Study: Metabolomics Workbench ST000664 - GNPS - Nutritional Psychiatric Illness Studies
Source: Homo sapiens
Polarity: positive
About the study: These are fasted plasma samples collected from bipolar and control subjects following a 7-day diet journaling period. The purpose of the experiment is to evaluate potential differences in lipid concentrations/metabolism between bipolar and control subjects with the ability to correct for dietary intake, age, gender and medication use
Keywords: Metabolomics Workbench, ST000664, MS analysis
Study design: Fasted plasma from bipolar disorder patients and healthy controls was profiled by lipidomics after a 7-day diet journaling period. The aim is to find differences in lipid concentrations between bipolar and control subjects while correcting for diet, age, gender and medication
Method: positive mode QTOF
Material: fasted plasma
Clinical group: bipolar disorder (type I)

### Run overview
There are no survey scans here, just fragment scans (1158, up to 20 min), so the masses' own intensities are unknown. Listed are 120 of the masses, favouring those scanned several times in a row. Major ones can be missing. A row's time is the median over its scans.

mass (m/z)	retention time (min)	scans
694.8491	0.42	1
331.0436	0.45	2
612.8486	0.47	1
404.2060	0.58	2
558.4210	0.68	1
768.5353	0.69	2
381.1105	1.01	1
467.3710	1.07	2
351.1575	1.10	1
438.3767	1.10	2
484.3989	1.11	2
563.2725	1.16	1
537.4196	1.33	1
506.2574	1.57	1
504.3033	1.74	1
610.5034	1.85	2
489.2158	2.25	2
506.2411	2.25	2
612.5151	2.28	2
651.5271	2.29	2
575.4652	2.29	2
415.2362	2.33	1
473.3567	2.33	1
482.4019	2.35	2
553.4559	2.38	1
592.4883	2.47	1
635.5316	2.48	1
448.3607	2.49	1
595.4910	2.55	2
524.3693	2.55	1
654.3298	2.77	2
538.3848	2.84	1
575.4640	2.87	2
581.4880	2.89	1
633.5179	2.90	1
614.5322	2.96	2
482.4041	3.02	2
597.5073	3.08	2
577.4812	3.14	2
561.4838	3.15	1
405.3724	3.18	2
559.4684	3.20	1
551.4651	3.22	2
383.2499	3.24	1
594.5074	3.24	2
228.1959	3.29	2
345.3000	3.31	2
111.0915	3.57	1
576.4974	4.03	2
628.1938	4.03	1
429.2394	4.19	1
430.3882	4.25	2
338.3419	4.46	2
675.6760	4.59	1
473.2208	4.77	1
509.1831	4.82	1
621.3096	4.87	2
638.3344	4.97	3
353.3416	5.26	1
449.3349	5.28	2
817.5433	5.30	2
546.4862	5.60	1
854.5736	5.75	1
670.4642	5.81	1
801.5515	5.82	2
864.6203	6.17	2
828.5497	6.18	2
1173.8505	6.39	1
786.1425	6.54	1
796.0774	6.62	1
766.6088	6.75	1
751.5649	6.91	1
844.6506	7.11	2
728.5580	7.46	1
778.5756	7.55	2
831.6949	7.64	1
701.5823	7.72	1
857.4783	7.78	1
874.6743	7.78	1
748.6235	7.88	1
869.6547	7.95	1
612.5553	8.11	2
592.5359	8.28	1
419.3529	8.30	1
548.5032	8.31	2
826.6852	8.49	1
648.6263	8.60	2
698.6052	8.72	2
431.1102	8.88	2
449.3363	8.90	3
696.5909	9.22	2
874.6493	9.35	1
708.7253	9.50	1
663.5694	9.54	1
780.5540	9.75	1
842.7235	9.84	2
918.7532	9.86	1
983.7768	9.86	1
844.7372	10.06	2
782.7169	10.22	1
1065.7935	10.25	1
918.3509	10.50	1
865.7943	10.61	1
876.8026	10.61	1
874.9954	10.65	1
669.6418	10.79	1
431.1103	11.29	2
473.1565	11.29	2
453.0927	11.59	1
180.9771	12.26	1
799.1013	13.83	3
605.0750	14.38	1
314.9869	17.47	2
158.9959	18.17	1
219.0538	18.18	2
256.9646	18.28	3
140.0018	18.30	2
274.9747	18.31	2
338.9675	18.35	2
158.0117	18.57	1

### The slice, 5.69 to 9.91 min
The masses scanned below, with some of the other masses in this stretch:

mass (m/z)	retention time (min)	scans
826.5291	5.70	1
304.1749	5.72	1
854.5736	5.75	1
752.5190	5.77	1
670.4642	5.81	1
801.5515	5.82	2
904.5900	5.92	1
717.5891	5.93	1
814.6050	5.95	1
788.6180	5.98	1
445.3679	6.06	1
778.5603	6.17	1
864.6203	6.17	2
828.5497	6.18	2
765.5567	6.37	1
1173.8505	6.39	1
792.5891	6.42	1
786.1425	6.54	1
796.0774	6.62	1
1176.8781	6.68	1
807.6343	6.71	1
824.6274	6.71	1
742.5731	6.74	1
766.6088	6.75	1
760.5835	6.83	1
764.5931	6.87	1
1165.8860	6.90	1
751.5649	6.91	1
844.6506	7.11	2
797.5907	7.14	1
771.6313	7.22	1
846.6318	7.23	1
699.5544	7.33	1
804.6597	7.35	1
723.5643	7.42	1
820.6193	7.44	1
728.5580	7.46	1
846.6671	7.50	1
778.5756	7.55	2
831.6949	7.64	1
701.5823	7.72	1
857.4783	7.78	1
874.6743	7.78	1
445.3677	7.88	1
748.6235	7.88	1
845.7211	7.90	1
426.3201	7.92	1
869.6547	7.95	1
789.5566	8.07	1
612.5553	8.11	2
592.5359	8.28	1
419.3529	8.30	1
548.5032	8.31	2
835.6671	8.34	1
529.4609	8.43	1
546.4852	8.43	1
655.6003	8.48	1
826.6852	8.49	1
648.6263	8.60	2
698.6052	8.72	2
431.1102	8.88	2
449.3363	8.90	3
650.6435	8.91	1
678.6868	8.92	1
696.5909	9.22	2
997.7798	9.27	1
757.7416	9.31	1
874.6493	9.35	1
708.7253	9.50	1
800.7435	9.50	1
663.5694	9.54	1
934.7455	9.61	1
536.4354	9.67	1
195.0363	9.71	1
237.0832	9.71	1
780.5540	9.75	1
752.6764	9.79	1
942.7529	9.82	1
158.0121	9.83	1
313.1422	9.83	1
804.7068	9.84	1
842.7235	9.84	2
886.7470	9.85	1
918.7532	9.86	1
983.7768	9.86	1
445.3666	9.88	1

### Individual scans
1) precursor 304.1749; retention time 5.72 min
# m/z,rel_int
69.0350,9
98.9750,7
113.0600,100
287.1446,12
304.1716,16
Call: Best ion formula, uncertain: C14H26NO6+. This spectrum alone may not be enough to confirm it.
Peaks: m/z 113.0600 C6H9O2+
Chance of each structure for C14H22O6 [M+NH4]+: C=C(C)C(=O)OCCOCCOCCOC(=O)C(=C)C (38%); something else (62%)

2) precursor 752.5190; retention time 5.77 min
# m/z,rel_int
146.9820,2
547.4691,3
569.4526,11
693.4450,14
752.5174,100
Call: Likely formula C40H76NO8P ([M+Na]+, ion C40H76NNaO8P+). Class: Glycerophospholipids.
Peaks: m/z 752.5174 precursor; m/z 693.4450 C37H67NaO8P+ loss of C3H9N; m/z 547.4691 C33H64NaO4+; m/z 146.9820 C2H5NaO4P+

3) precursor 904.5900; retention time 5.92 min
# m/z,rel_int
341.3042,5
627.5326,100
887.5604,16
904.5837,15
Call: Likely formula C47H83O13P ([M+NH4]+, ion C47H87NO13P+). Class: Glycerophospholipids.
Peaks: m/z 904.5837 precursor; m/z 887.5604 C47H84O13P+ loss of NH3; m/z 627.5326 C41H71O4+; m/z 341.3042 C21H41O3+

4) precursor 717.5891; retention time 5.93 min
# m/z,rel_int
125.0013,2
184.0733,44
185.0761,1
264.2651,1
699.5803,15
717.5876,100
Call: Level 3: SM 35:1;O2 | C40H81N2O6P | [M+H]+.
Peaks: m/z 717.5876 precursor; m/z 699.5803 C40H80N2O5P+ loss of H2O; m/z 184.0733 C5H15NO4P+

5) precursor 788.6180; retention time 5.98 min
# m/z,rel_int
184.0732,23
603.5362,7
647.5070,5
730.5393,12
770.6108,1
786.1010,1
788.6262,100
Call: PC 36:1, C44H86NO8P, [M+H]+; phosphatidylcholine by its class-specific fragments. Only the total of carbons and double bonds is known.
Peaks: m/z 788.6262 precursor; m/z 770.6108 C44H85NO7P+ loss of H2O; m/z 730.5393 C40H77NO8P+ loss of C4H10; m/z 603.5362 C39H71O4+; m/z 184.0732 C5H15NO4P+

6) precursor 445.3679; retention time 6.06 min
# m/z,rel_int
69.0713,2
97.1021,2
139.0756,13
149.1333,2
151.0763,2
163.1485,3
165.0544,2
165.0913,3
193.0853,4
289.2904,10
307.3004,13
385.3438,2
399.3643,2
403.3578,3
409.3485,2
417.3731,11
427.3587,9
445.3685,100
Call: Composition C29H49O3+; not identified further.
Peaks: m/z 445.3685 precursor; m/z 427.3587 C29H47O2+ loss of H2O; m/z 417.3731 C28H49O2+ loss of CO; m/z 409.3485 C29H45O+ loss of 2 H2O; m/z 403.3578 C27H47O2+ loss of C2H2O; m/z 399.3643 C28H47O+ loss of CH2O2; m/z 307.3004 C21H39O+; m/z 289.2904 C21H37+; m/z 193.0853 C11H13O3+; m/z 165.0913 C10H13O2+; m/z 165.0544 C9H9O3+; m/z 163.1485 C12H19+; m/z 151.0763 C9H11O2+; m/z 149.1333 C11H17+; m/z 139.0756 C8H11O2+; m/z 97.1021 C7H13+

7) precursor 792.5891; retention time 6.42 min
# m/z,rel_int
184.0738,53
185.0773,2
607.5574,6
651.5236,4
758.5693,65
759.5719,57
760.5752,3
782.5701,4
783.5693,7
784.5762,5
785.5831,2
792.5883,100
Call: [M+H]+ of PC O-38:6, C46H82NO7P (rule-based lipid annotation).
Peaks: m/z 792.5883 precursor; m/z 184.0738 C5H15NO4P+

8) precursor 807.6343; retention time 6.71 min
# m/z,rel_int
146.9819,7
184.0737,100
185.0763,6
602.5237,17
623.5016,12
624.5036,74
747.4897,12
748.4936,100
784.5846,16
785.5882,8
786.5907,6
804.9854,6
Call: Best ion formula, uncertain: C47H88N2O6P+.
Peaks: m/z 624.5036 C36H69N2O4P+•; m/z 184.0737 C5H15NO4P+

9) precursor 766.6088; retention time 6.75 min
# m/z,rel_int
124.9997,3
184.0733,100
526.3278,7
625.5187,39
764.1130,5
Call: Best ion formula, uncertain: C43H86NNaO6P+. This ion alone may not settle the call.
Peaks: m/z 526.3278 C26H50NNaO6P+

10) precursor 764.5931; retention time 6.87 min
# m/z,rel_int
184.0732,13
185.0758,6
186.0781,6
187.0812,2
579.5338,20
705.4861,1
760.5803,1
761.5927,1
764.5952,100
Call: Best ion formula, uncertain: C43H84NNaO6P+. This ion alone may not settle the call.

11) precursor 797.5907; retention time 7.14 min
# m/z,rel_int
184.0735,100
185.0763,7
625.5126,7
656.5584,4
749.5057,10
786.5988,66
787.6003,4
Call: Tentatively the lipid SM 38:1;O2 (C43H87N2O6P, [M+K]+). This ion alone may not settle the call.

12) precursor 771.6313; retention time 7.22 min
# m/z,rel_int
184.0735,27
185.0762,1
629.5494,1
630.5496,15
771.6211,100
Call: Tentatively the lipid SM 39:2;O2 (C44H87N2O6P, [M+H]+).
Peaks: m/z 184.0735 C5H15NO4P+

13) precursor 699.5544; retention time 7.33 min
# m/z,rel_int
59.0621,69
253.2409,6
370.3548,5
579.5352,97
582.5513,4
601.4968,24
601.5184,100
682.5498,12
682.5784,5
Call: Likely inorganic or metal-containing ion.

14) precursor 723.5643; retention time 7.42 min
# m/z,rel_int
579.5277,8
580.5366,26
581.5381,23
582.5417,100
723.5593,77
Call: Candidate ion formulas, none certain: C38H80N2O8P+, score 0.20.

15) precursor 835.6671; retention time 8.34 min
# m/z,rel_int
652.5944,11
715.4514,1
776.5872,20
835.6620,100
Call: Composition C47H93N2NaO6P+; not identified further. This scan alone may not settle the call.

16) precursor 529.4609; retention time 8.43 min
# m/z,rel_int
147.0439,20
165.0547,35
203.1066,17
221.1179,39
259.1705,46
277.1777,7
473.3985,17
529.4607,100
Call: Tentatively CCCCCCCCCCCCCCCCCCOC(=O)C=Cc1cc(C(C)(C)C)c(O)c(C(C)(C)C)c1 or a related isomer (C35H60O3, [M+H]+). Class: Fatty Acyls.
Peaks: m/z 529.4607 precursor; m/z 473.3985 C31H53O3+ loss of C4H8; m/z 259.1705 C17H23O2+; m/z 221.1179 C13H17O3+; m/z 203.1066 C13H15O2+; m/z 165.0547 C9H9O3+; m/z 147.0439 C9H7O2+

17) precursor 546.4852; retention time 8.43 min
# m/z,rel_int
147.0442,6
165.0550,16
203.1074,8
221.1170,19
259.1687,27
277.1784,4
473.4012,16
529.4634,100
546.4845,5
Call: Elutes with scan 16, and the two masses fit one molecule, C35H60O3, as [M+H]+ there and [M+NH4]+ here. Tentatively CCCCCCCCCCCCCCCCCCOC(=O)C=Cc1cc(C(C)(C)C)c(O)c(C(C)(C)C)c1 or a related isomer (C35H60O3, [M+NH4]+).
Peaks: m/z 546.4845 precursor; m/z 529.4634 C35H61O3+ loss of NH3; m/z 473.4012 C31H53O3+ loss of C4H11N; m/z 259.1687 C17H23O2+; m/z 221.1170 C13H17O3+; m/z 203.1074 C13H15O2+; m/z 165.0550 C9H9O3+; m/z 147.0442 C9H7O2+

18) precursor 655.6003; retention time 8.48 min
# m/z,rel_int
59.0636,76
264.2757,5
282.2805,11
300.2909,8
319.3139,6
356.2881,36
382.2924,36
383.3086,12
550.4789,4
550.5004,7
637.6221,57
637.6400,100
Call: Best ion formula, uncertain: C39H79N2O5+. This ion alone may not settle the call.

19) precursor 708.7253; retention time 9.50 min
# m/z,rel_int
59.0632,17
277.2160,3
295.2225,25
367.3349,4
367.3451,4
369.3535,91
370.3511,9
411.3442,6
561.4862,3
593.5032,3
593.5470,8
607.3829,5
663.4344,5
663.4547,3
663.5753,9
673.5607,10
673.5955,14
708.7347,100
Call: Candidate ion formulas, none certain: C46H94NO3+, score 0.13.

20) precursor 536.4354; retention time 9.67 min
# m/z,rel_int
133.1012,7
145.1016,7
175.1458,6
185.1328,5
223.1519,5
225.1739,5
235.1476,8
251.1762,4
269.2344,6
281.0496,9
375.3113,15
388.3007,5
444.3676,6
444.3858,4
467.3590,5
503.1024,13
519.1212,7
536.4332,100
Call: By mass alone: 145.1016 C11H13+, 133.1012 C10H13+.

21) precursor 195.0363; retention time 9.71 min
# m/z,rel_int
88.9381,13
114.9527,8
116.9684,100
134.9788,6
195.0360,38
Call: Likely inorganic or metal-containing ion.

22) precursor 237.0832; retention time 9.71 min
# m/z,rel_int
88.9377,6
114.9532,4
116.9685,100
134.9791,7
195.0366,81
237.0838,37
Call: Likely inorganic or metal-containing ion.

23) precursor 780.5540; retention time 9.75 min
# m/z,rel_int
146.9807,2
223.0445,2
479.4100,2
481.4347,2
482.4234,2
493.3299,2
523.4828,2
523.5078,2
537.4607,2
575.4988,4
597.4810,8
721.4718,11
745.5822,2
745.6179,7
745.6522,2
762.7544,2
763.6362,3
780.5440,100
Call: Best ion formula, uncertain: C44H79NO8P+.

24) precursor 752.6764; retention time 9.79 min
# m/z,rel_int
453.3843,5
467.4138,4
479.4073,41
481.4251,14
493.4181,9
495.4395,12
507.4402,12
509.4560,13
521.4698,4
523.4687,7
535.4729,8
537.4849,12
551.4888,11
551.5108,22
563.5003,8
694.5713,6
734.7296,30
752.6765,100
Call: Composition C46H90NO6+; not identified further. Class: Glycerolipids. This scan alone may not settle the call.
Peaks: m/z 752.6765 precursor; m/z 535.4729 C34H63O4+; m/z 509.4560 C32H61O4+; m/z 507.4402 C32H59O4+; m/z 495.4395 C31H59O4+; m/z 481.4251 C30H57O4+; m/z 479.4073 C30H55O4+

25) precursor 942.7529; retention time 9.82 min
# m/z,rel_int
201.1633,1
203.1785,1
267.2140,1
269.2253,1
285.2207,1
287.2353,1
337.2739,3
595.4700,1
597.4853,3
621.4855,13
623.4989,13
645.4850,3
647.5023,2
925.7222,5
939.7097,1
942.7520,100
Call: Composition C61H100NO6+; not identified further. Class: Glycerolipids.
Peaks: m/z 942.7520 precursor; m/z 647.5023 C43H67O4+; m/z 645.4850 C43H65O4+; m/z 621.4855 C41H65O4+; m/z 597.4853 C39H65O4+; m/z 595.4700 C39H63O4+; m/z 337.2739 C21H37O3+; m/z 285.2207 C20H29O+; m/z 269.2253 C20H29+; m/z 203.1785 C15H23+; m/z 201.1633 C15H21+

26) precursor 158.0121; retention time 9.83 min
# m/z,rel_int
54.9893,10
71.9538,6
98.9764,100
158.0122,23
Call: Likely inorganic or metal-containing ion.

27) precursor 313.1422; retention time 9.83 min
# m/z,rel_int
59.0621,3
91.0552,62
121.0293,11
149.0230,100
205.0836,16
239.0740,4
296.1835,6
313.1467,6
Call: [M+H]+ of C19H20O4; probably Benzyl butyl phthalate, CCCCOC(=O)c1ccccc1C(=O)OCc1ccccc1 or a near isomer. Class: Benzene and substituted derivatives.
Peaks: m/z 313.1467 precursor; m/z 149.0230 C8H5O3+; m/z 121.0293 C7H5O2+; m/z 91.0552 C7H7+
Chance of each structure for C19H20O4 [M+H]+: Benzyl butyl phthalate, CCCCOC(=O)c1ccccc1C(=O)OCc1ccccc1 (45%); something else (55%)

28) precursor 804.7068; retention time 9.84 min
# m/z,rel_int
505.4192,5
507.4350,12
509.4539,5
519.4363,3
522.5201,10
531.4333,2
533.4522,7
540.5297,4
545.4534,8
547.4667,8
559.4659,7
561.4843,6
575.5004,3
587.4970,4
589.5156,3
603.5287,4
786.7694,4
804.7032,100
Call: Best ion formula, uncertain: C50H94NO6+. This scan alone may not settle the call.

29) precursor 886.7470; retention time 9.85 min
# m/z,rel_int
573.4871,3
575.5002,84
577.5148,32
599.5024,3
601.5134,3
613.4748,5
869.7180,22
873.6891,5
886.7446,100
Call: Best ion formula, uncertain: C55H100NO7+. This ion alone may not settle the call.

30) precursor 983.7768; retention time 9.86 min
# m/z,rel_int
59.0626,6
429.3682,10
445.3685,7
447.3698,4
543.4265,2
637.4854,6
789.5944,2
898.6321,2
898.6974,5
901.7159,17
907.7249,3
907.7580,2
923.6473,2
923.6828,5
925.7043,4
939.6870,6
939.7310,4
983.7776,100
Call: Best ion formula, uncertain: C63H103N2O6+. This ion alone may not settle the call.
Peaks: m/z 983.7776 precursor; m/z 939.7310 C61H97NO6+•; m/z 925.7043 C59H93N2O6+ loss of C4H10; m/z 907.7580 C62H99O4+ loss of CH4N2O2; m/z 907.7249 C60H95N2O4+ loss of C3H8O2; m/z 901.7159 C61H93N2O3+; m/z 898.6974 C58H92NO6+ loss of C5H11N; m/z 789.5944 C50H79NO6+•; m/z 637.4854 C41H65O5+; m/z 543.4265 C34H57NO4+•; m/z 447.3698 C25H51O6+; m/z 445.3685 C29H49O3+; m/z 429.3682 C24H49N2O4+

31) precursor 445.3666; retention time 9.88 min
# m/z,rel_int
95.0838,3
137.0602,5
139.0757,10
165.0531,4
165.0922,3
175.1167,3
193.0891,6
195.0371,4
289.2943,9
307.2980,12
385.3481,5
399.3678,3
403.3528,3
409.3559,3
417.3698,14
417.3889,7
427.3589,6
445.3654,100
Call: Composition C29H49O3+; not identified further. This scan alone may not settle the call.

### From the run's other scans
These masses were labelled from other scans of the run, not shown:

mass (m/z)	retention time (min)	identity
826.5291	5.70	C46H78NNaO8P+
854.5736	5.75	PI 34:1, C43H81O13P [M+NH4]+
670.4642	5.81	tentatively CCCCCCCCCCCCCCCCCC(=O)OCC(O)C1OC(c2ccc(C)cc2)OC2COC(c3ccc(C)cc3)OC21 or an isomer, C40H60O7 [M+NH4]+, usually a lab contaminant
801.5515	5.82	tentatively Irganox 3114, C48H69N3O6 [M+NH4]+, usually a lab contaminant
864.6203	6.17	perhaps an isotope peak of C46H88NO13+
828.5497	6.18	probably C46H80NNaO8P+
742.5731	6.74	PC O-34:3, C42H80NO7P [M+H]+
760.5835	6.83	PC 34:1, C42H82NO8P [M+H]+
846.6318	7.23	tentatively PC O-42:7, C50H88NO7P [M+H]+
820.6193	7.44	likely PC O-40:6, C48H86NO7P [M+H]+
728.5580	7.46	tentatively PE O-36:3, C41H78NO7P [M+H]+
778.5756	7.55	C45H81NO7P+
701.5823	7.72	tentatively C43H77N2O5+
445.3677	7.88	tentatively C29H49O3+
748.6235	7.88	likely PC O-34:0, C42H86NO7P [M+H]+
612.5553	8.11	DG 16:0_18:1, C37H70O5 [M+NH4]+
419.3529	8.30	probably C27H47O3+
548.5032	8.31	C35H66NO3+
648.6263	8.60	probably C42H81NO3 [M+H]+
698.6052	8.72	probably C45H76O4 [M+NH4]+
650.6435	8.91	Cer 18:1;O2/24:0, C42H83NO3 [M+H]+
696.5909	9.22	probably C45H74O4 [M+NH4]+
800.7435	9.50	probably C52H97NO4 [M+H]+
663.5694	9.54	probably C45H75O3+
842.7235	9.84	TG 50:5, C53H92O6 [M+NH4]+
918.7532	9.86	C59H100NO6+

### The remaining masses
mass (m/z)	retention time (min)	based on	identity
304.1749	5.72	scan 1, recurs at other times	tentatively C14H26NO6+ (perhaps background, or a peak's tail)
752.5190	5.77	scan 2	probably C40H76NO8P [M+Na]+
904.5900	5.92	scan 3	probably C47H83O13P [M+NH4]+
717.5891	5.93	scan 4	SM 35:1;O2, C40H81N2O6P [M+H]+
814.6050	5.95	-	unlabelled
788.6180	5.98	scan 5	PC 36:1, C44H86NO8P [M+H]+
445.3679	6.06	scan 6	C29H49O3+
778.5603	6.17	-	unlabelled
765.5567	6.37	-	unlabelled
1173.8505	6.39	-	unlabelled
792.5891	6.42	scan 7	PC O-38:6, C46H82NO7P [M+H]+
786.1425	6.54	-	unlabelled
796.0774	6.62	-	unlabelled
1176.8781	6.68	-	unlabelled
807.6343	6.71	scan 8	tentatively C47H88N2O6P+
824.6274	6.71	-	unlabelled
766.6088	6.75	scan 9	tentatively C43H86NNaO6P+
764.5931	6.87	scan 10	tentatively C43H84NNaO6P+
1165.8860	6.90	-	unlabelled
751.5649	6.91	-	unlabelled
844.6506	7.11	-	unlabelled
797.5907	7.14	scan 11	tentatively SM 38:1;O2, C43H87N2O6P [M+K]+
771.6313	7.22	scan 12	tentatively SM 39:2;O2, C44H87N2O6P [M+H]+
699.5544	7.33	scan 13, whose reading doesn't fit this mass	unlabelled
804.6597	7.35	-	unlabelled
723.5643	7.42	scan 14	unlabelled
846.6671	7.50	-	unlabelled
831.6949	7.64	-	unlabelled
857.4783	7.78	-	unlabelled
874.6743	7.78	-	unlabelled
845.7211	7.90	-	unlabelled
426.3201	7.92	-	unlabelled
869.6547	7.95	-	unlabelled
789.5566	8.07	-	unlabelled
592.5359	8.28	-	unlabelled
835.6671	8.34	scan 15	probably C47H93N2NaO6P+
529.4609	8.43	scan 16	tentatively CCCCCCCCCCCCCCCCCCOC(=O)C=Cc1cc(C(C)(C)C)c(O)c(C(C)(C)C)c1 or an isomer, C35H60O3 [M+H]+, usually a lab contaminant
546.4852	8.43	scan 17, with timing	probably [M+NH4]+ of the molecule that gives 529.4609 (C35H60O3), usually a lab contaminant
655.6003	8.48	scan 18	tentatively C39H79N2O5+
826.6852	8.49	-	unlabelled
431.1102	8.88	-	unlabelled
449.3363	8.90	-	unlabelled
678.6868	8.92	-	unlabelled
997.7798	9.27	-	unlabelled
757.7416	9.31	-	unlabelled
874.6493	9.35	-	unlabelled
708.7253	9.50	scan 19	unlabelled
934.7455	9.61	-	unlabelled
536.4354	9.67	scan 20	unlabelled
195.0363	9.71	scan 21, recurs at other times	probably an inorganic or metal-containing ion (perhaps background, or a peak's tail)
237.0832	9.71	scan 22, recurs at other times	probably an inorganic or metal-containing ion (perhaps background, or a peak's tail)
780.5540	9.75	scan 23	tentatively C44H79NO8P+
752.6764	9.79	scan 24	probably C46H90NO6+
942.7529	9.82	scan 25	C61H100NO6+
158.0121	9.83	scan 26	probably an inorganic or metal-containing ion
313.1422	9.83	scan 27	likely Benzyl butyl phthalate or an isomer, C19H20O4 [M+H]+, usually a lab contaminant
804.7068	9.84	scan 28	tentatively C50H94NO6+
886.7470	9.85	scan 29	tentatively C55H100NO7+
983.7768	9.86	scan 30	tentatively C63H103N2O6+
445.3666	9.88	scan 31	probably C29H49O3+

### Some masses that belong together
- At 8.43 min, 2 masses probably come from one molecule, tentatively CCCCCCCCCCCCCCCCCCOC(=O)C=Cc1cc(C(C)(C)C)c(O)c(C(C)(C)C)c1 or an isomer (C35H60O3), usually a lab contaminant: 529.4609 [M+H]+ and 546.4852 [M+NH4]+.